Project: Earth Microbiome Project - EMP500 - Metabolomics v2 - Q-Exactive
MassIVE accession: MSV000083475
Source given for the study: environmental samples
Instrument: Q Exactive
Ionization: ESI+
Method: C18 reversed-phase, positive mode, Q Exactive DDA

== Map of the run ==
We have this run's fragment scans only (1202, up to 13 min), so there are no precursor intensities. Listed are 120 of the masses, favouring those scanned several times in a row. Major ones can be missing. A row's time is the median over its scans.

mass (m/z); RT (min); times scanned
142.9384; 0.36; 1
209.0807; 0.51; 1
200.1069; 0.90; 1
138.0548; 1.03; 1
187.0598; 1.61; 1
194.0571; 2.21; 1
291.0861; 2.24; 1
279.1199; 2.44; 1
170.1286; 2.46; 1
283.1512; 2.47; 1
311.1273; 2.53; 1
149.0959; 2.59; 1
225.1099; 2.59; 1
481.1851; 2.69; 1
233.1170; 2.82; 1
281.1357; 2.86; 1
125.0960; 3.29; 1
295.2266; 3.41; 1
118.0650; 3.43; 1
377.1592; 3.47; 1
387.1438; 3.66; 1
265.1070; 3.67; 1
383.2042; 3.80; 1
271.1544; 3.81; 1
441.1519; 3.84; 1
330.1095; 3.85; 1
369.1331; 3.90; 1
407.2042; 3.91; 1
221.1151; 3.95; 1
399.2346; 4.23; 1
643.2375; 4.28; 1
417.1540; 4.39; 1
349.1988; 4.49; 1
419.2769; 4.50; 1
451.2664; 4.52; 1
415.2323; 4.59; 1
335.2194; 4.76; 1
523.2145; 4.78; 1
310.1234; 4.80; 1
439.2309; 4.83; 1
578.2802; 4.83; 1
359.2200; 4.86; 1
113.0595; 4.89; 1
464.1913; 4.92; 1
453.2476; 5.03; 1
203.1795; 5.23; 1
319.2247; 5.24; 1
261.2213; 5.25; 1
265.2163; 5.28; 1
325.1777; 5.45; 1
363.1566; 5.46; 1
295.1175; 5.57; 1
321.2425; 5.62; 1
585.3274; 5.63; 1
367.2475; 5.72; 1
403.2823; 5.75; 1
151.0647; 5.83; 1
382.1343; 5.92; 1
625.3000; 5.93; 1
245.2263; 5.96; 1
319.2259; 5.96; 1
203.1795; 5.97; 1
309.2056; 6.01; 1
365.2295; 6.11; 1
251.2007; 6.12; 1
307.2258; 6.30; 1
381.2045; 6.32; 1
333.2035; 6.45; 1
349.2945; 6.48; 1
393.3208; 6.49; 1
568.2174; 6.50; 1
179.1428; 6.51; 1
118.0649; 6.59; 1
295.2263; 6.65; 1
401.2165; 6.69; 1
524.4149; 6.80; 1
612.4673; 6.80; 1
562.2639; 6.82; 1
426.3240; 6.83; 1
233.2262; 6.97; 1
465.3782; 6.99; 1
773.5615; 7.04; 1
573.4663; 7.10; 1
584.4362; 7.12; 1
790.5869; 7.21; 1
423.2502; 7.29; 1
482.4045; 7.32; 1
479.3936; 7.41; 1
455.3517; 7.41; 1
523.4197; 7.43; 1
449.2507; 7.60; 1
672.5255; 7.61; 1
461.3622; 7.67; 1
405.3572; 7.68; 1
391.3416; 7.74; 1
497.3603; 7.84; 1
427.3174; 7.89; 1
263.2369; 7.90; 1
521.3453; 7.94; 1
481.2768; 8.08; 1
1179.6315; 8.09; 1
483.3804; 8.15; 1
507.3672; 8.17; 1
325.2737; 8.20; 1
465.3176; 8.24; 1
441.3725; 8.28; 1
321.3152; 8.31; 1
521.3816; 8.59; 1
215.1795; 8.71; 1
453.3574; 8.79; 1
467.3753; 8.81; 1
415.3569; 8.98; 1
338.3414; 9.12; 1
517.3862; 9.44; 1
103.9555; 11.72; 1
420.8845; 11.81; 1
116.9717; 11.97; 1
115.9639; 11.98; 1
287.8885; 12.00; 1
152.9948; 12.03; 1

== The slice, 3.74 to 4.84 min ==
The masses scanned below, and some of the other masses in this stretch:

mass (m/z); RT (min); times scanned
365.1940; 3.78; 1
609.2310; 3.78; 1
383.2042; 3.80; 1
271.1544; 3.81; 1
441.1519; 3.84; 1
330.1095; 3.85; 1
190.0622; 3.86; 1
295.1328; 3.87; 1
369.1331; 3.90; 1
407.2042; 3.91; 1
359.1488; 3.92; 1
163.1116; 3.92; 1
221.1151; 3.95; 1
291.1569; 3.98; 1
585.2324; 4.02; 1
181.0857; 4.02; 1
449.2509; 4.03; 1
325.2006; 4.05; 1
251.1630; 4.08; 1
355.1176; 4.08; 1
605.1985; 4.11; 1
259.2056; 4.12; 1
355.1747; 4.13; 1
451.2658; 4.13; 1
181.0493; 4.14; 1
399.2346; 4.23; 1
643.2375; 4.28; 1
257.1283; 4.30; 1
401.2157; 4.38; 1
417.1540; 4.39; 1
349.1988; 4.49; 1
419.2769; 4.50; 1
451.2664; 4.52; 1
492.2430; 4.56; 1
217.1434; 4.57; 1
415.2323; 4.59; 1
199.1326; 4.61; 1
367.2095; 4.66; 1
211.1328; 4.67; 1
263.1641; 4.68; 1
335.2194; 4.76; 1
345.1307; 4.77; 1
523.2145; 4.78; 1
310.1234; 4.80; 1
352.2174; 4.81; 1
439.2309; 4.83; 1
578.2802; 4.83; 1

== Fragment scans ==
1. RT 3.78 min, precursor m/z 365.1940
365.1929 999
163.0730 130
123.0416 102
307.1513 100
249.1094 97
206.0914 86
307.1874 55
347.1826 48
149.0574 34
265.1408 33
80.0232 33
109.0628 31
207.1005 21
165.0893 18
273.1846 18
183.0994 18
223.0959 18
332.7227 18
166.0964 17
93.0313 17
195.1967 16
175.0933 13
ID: Ion formula probably C18H30NaO6+. A better scan would help confirm this. Confidence 0.75.
Peaks:
- 365.1929 precursor
- 347.1826 C18H28NaO5+ (loss of H2O)
- 307.1874 C16H28NaO4+ (loss of C2H2O2)
- 307.1513 C15H24NaO5+ (loss of C3H6O)
- 273.1846 C18H25O2+
- 265.1408 C13H22NaO4+
- 249.1094 C12H18NaO4+
- 223.0959 C12H15O4+
- 207.1005 C12H15O3+
- 183.0994 C8H16NaO3+
- 165.0893 C8H14NaO2+
- 163.0730 C8H12NaO2+
- 149.0574 C7H10NaO2+
- 123.0416 C5H8NaO2+
- 109.0628 C5H10NaO+
- 93.0313 C4H6NaO+

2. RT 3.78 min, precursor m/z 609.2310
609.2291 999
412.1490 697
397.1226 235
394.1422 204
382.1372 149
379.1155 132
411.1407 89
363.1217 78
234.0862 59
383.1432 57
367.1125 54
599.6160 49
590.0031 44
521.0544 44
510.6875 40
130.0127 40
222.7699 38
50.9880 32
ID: Tentatively COc1cc(C(O)C(CO)Oc2c(OC)cc(C3Oc4c(OC)cc(CCCO)cc4C3CO)cc2OC)ccc1O (C31H38O11, [M+Na]+). Confidence 0.56.
Peaks:
- 609.2291 precursor
- 412.1490 C21H25NaO7+•
- 411.1407 C21H24NaO7+
- 394.1422 C23H22O6+•
- 382.1372 C20H23NaO6+•
- 379.1155 C20H20NaO6+
- 363.1217 C22H19O5+
Chance of each structure for C31H38O11 [M+Na]+:
- COc1cc(C(O)C(CO)Oc2c(OC)cc(C3Oc4c(OC)cc(CCCO)cc4C3CO)cc2OC)ccc1O 56%
- COc1cc(CC2COC(c3cc(OC)c(OC(CO)C(O)c4ccc(O)c(OC)c4)c(OC)c3)C2CO)ccc1O 9%
- COc1ccc(C(O)C(CO)Oc2c(OC)cc(C3Oc4c(OC)cc(CCCO)cc4C3CO)cc2OC)cc1O 6%
- COc1cc(C(O)C(CO)Oc2c(OC)cc(C3OC(CO)c4cc(CCCO)cc(OC)c43)cc2OC)ccc1O 5%
- something else 24%

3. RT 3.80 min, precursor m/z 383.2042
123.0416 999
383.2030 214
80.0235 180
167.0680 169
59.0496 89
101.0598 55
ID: C18H32NaO7+; most likely C18H32O7 as [M+Na]+. No structure assigned. Another ion of the same compound would help confirm this. Confidence 0.70.
Peaks:
- 383.2030 precursor
- 167.0680 C7H12NaO3+
- 123.0416 C5H8NaO2+
- 101.0598 C5H9O2+
- 59.0496 C3H7O+

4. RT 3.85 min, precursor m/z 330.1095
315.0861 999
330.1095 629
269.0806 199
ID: Likely metal adduct ion. Confidence 0.59.

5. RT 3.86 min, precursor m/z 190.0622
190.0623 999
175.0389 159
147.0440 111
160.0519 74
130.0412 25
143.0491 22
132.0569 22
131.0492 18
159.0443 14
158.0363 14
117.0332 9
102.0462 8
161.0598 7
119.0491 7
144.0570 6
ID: Reads as calcium adduct ion (CaC5H14N2O3+). Confidence 0.70.

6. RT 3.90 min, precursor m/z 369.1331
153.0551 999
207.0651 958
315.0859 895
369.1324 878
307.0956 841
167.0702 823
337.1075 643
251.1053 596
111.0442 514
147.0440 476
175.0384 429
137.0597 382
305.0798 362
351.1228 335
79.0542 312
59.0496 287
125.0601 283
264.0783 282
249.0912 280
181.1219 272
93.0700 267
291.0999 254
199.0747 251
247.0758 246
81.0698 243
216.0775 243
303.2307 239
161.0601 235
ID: The ion is C21H21O6+. A better scan would help confirm this. Confidence 0.97.
Peaks:
- 369.1324 precursor
- 351.1228 C21H19O5+ (loss of H2O)
- 337.1075 C20H17O5+ (loss of CH4O)
- 315.0859 C17H15O6+ (loss of C4H6)
- 307.0956 C19H15O4+ (loss of C2H6O2)
- 305.0798 C19H13O4+
- 264.0783 C17H12O3+•
- 249.0912 C17H13O2+
- 247.0758 C17H11O2+
- 216.0775 C13H12O3+•
- 207.0651 C11H11O4+
- 199.0747 C13H11O2+
- 175.0384 C10H7O3+
- 167.0702 C9H11O3+
- 161.0601 C10H9O2+
- 153.0551 C8H9O3+
- 147.0440 C9H7O2+
- 137.0597 C8H9O2+
- 125.0601 C7H9O2+
- 111.0442 C6H7O2+
- 93.0700 C7H9+
- 81.0698 C6H9+
- 79.0542 C6H7+
- 59.0496 C3H7O+

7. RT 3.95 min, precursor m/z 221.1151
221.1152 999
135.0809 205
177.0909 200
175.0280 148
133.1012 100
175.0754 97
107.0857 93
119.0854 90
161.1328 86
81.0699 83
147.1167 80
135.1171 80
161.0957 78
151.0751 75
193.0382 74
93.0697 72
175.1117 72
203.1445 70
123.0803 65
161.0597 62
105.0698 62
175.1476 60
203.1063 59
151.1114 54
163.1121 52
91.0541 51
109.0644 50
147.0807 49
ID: Ion formula probably C11H18NaO3+. This spectrum alone may not be enough to confirm it. Confidence 0.65.
Peaks:
- 221.1152 precursor
- 163.1121 C11H15O+
- 161.0957 C11H13O+
- 151.1114 C10H15O+ (loss of CH3NaO2)
- 151.0751 C9H11O2+
- 147.1167 C11H15+
- 147.0807 C10H11O+
- 135.1171 C10H15+ (loss of CH3NaO3)
- 135.0809 C9H11O+
- 133.1012 C10H13+
- 123.0803 C8H11O+ (loss of C3H7NaO2)
- 119.0854 C9H11+
- 109.0644 C7H9O+
- 107.0857 C8H11+
- 105.0698 C8H9+
- 93.0697 C7H9+
- 91.0541 C7H7+
- 81.0699 C6H9+

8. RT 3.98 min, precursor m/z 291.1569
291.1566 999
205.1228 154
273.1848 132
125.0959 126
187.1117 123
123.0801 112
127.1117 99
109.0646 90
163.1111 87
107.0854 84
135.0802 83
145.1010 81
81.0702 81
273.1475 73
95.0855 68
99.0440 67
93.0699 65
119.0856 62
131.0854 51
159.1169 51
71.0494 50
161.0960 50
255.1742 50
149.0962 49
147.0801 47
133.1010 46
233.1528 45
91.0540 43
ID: Ion formula probably C15H24NaO4+. Confidence 0.54.
Peaks:
- 291.1566 precursor
- 233.1528 C15H21O2+
- 205.1228 C13H17O2+
- 187.1117 C13H15O+
- 163.1111 C11H15O+
- 161.0960 C11H13O+
- 159.1169 C12H15+
- 149.0962 C10H13O+
- 147.0801 C10H11O+
- 145.1010 C11H13+
- 135.0802 C9H11O+
- 133.1010 C10H13+
- 131.0854 C10H11+
- 127.1117 C8H15O+
- 125.0959 C8H13O+
- 123.0801 C8H11O+
- 119.0856 C9H11+
- 109.0646 C7H9O+
- 107.0854 C8H11+
- 99.0440 C5H7O2+
- 95.0855 C7H11+
- 93.0699 C7H9+
- 91.0540 C7H7+
- 81.0702 C6H9+
- 71.0494 C4H7O+

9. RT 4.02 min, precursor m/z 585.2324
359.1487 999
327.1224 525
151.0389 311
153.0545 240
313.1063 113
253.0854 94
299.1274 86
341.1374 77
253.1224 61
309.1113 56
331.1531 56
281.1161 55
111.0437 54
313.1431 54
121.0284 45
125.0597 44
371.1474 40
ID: C31H37O11+; most likely C31H36O11 as [M+H]+. No structure assigned. Confidence 0.86.
Peaks:
- 359.1487 C20H23O6+
- 341.1374 C20H21O5+
- 331.1531 C19H23O5+
- 327.1224 C19H19O5+
- 313.1431 C19H21O4+
- 313.1063 C18H17O5+
- 309.1113 C19H17O4+
- 299.1274 C18H19O4+
- 281.1161 C18H17O3+
- 253.1224 C17H17O2+
- 253.0854 C16H13O3+
- 153.0545 C8H9O3+
- 151.0389 C8H7O3+
- 125.0597 C7H9O2+
- 121.0284 C7H5O2+
- 111.0437 C6H7O2+
Chance of each structure for C31H36O11 [M+H]+:
- COc1cc(C(=O)C(CO)Oc2c(OC)cc(C3Oc4c(OC)cc(CCCO)cc4C3CO)cc2OC)ccc1O (in silico) 17%
- COC1=CC2(C=C(OC)C1=O)C(CO)C(c1ccc(O)c(OC)c1)OC2C(CO)Oc1ccc(C=CCO)cc1OC 3%
- something else 80%

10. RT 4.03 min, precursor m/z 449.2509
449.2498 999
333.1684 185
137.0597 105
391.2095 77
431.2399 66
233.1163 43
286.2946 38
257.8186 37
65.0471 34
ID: Ion formula probably C23H38NaO7+.

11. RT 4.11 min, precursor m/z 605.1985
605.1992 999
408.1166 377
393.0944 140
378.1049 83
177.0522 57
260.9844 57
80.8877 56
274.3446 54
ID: Ion formula probably C31H34NaO11+. Another ion of the same compound would help confirm this. Confidence 0.75.
Peaks:
- 605.1992 precursor
- 408.1166 C21H21NaO7+•
- 393.0944 C20H18NaO7+
- 260.9844 C6H6NaO10+
- 177.0522 C8H10NaO3+

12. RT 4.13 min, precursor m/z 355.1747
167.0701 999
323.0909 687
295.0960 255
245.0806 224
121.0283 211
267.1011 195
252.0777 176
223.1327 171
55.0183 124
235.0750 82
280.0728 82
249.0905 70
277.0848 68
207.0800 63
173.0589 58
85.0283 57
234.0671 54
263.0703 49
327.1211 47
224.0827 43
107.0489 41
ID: Ion formula probably C18H27O7+. Confidence 0.57.
Peaks:
- 267.1011 C17H15O3+
- 223.1327 C13H19O3+
- 207.0800 C15H11O+
- 173.0589 C11H9O2+
- 167.0701 C9H11O3+
- 121.0283 C7H5O2+
- 107.0489 C7H7O+
- 85.0283 C4H5O2+
- 55.0183 C3H3O+

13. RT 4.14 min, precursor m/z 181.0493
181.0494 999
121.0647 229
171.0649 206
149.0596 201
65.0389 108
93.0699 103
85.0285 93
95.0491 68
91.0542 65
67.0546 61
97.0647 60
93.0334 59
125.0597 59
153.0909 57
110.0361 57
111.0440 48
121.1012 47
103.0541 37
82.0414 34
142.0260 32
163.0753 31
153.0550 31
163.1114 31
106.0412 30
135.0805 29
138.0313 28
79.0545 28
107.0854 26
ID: [M+H-H2O]+ of C9H10O5; a weak lead is Syringic acid, COc1cc(C(=O)O)cc(OC)c1O or something close to it. Confidence 0.55.
Peaks:
- 181.0494 precursor
- 153.0550 C8H9O3+ (loss of CO)
- 142.0260 C6H6O4+•
- 138.0313 C7H6O3+•
- 125.0597 C7H9O2+ (loss of C2O2)
- 111.0440 C6H7O2+ (loss of C3H2O2)
- 110.0361 C6H6O2+•
- 106.0412 C7H6O+•
- 103.0541 C8H7+ (loss of CH2O4)
- 97.0647 C6H9O+ (loss of C3O3)
- 95.0491 C6H7O+ (loss of C3H2O3)
- 93.0699 C7H9+ (loss of C2O4)
- 93.0334 C6H5O+ (loss of C3H4O3)
- 91.0542 C7H7+ (loss of C2H2O4)
- 85.0285 C4H5O2+ (loss of C5H4O2)
- 79.0545 C6H7+
- 67.0546 C5H7+
- 65.0389 C5H5+
Chance of each structure for C9H10O5 [M+H-H2O]+:
- Syringic acid, COc1cc(C(=O)O)cc(OC)c1O 36%
- something else 64%

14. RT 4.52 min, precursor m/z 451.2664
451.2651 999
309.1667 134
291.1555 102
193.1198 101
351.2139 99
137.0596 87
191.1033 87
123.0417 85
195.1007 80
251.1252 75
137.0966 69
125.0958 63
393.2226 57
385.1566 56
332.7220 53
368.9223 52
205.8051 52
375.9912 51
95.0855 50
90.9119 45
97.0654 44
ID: Ion formula probably C23H40NaO7+. Confidence 0.61.
Peaks:
- 451.2651 precursor
- 351.2139 C18H32NaO5+
- 309.1667 C15H26NaO5+
- 291.1555 C15H24NaO4+
- 251.1252 C12H20NaO4+
- 195.1007 C11H15O3+
- 193.1198 C10H18NaO2+
- 191.1033 C10H16NaO2+
- 137.0966 C9H13O+
- 137.0596 C8H9O2+
- 125.0958 C8H13O+
- 123.0417 C5H8NaO2+
- 97.0654 C6H9O+
- 95.0855 C7H11+

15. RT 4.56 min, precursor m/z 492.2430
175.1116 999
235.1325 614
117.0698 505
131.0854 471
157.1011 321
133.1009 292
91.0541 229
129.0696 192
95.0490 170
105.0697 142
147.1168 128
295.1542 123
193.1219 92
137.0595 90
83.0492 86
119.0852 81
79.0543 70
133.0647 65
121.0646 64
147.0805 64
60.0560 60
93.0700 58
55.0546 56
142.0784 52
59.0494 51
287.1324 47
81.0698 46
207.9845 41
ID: C22H38NO11+; most likely C22H34O11 as [M+NH4]+. No structure assigned. Confidence 0.88.
Peaks:
- 295.1542 C16H23O5+
- 235.1325 C14H19O3+
- 193.1219 C12H17O2+
- 175.1116 C12H15O+
- 157.1011 C12H13+
- 147.1168 C11H15+
- 147.0805 C10H11O+
- 137.0595 C8H9O2+
- 133.1009 C10H13+
- 133.0647 C9H9O+
- 131.0854 C10H11+
- 129.0696 C10H9+
- 121.0646 C8H9O+
- 119.0852 C9H11+
- 117.0698 C9H9+
- 105.0697 C8H9+
- 95.0490 C6H7O+
- 93.0700 C7H9+
- 91.0541 C7H7+
- 83.0492 C5H7O+
- 81.0698 C6H9+
- 79.0543 C6H7+
- 59.0494 C3H7O+
- 55.0546 C4H7+

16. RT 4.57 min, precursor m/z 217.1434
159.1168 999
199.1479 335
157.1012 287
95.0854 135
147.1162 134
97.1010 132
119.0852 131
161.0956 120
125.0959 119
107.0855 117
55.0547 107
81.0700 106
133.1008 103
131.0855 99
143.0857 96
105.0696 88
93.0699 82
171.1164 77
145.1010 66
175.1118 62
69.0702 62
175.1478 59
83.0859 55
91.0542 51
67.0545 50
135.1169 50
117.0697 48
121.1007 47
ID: C11H21O4+; most likely C11H20O4 as [M+H]+. No structure assigned.

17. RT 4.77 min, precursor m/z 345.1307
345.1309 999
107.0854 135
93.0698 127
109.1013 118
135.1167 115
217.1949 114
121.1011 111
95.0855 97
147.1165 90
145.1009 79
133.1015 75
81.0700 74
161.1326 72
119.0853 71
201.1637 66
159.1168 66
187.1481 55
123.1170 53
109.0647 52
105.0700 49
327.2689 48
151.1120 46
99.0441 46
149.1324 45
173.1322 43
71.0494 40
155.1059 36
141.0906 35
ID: Fragments with one fitting formula: 173.1322 C13H17+, 161.1326 C12H17+, 159.1168 C12H15+, 151.1120 C10H15O+, 149.1324 C11H17+, 147.1165 C11H15+, 145.1009 C11H13+, 141.0906 C8H13O2+, 135.1167 C10H15+, 133.1015 C10H13+, 123.1170 C9H15+, 121.1011 C9H13+, 119.0853 C9H11+, 109.1013 C8H13+, 109.0647 C7H9O+, 107.0854 C8H11+, 105.0700 C8H9+, 99.0441 C5H7O2+, 95.0855 C7H11+, 93.0698 C7H9+, 81.0700 C6H9+, 71.0494 C4H7O+. Ranked ion formulas (unconfirmed): C17H22NaO6+ 0.22; C14H26KO7+ 0.11. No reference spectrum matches.

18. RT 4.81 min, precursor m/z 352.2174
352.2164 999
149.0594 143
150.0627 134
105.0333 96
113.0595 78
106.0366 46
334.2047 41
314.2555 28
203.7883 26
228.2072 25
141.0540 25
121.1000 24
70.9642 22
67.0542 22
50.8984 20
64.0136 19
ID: Fragments with one fitting formula: 113.0595 C6H9O2+, 67.0542 C5H7+. No formula scored well. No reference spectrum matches.

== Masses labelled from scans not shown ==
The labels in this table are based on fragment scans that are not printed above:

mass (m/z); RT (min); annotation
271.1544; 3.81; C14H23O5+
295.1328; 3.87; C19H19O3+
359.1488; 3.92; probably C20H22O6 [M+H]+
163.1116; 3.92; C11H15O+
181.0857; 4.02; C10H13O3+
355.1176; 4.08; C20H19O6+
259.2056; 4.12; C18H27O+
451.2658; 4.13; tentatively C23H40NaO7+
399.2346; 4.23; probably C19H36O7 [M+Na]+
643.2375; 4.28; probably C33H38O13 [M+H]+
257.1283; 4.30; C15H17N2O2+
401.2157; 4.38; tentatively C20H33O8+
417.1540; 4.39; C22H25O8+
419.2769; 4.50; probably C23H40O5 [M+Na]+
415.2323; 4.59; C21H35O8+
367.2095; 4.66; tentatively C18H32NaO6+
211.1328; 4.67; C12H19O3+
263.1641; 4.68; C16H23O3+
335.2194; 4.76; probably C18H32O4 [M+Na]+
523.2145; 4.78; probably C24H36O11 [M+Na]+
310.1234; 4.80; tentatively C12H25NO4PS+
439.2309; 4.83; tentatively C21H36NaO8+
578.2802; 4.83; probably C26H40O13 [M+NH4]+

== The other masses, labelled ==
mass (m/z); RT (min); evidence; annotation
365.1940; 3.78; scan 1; tentatively C18H30NaO6+
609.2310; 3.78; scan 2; tentatively COc1cc(C(O)C(CO)Oc2c(OC)cc(C3Oc4c(OC)cc(CCCO)cc4C3CO)cc2OC)ccc1O, C31H38O11 [M+Na]+
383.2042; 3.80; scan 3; probably C18H32O7 [M+Na]+
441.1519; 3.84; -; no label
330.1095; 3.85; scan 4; probably a metal adduct ion
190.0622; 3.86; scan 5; probably a calcium adduct ion
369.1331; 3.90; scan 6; probably C21H21O6+
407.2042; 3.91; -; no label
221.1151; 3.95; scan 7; tentatively C11H18NaO3+
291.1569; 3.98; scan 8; tentatively C15H24NaO4+
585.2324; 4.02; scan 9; probably C31H36O11 [M+H]+
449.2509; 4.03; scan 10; tentatively C23H38NaO7+
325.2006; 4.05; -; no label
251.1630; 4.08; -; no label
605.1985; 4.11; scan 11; tentatively C31H34NaO11+
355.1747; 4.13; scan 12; tentatively C18H27O7+
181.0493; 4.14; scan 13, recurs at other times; tentatively Syringic acid or an isomer, C9H10O5 [M+H-H2O]+ (perhaps background, or a peak's tail)
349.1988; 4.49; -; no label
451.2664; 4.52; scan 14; tentatively C23H40NaO7+
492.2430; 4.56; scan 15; probably C22H34O11 [M+NH4]+
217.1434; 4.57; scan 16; probably C11H20O4 [M+H]+
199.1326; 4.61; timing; probably [M+H-H2O]+ of the molecule that gives 217.1434 (C11H20O4)
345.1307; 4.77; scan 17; no label
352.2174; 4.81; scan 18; no label

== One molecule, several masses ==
- At 4.57 min, 2 masses probably come from one molecule, C11H20O4: 217.1434 [M+H]+ and 199.1326 [M+H-H2O]+.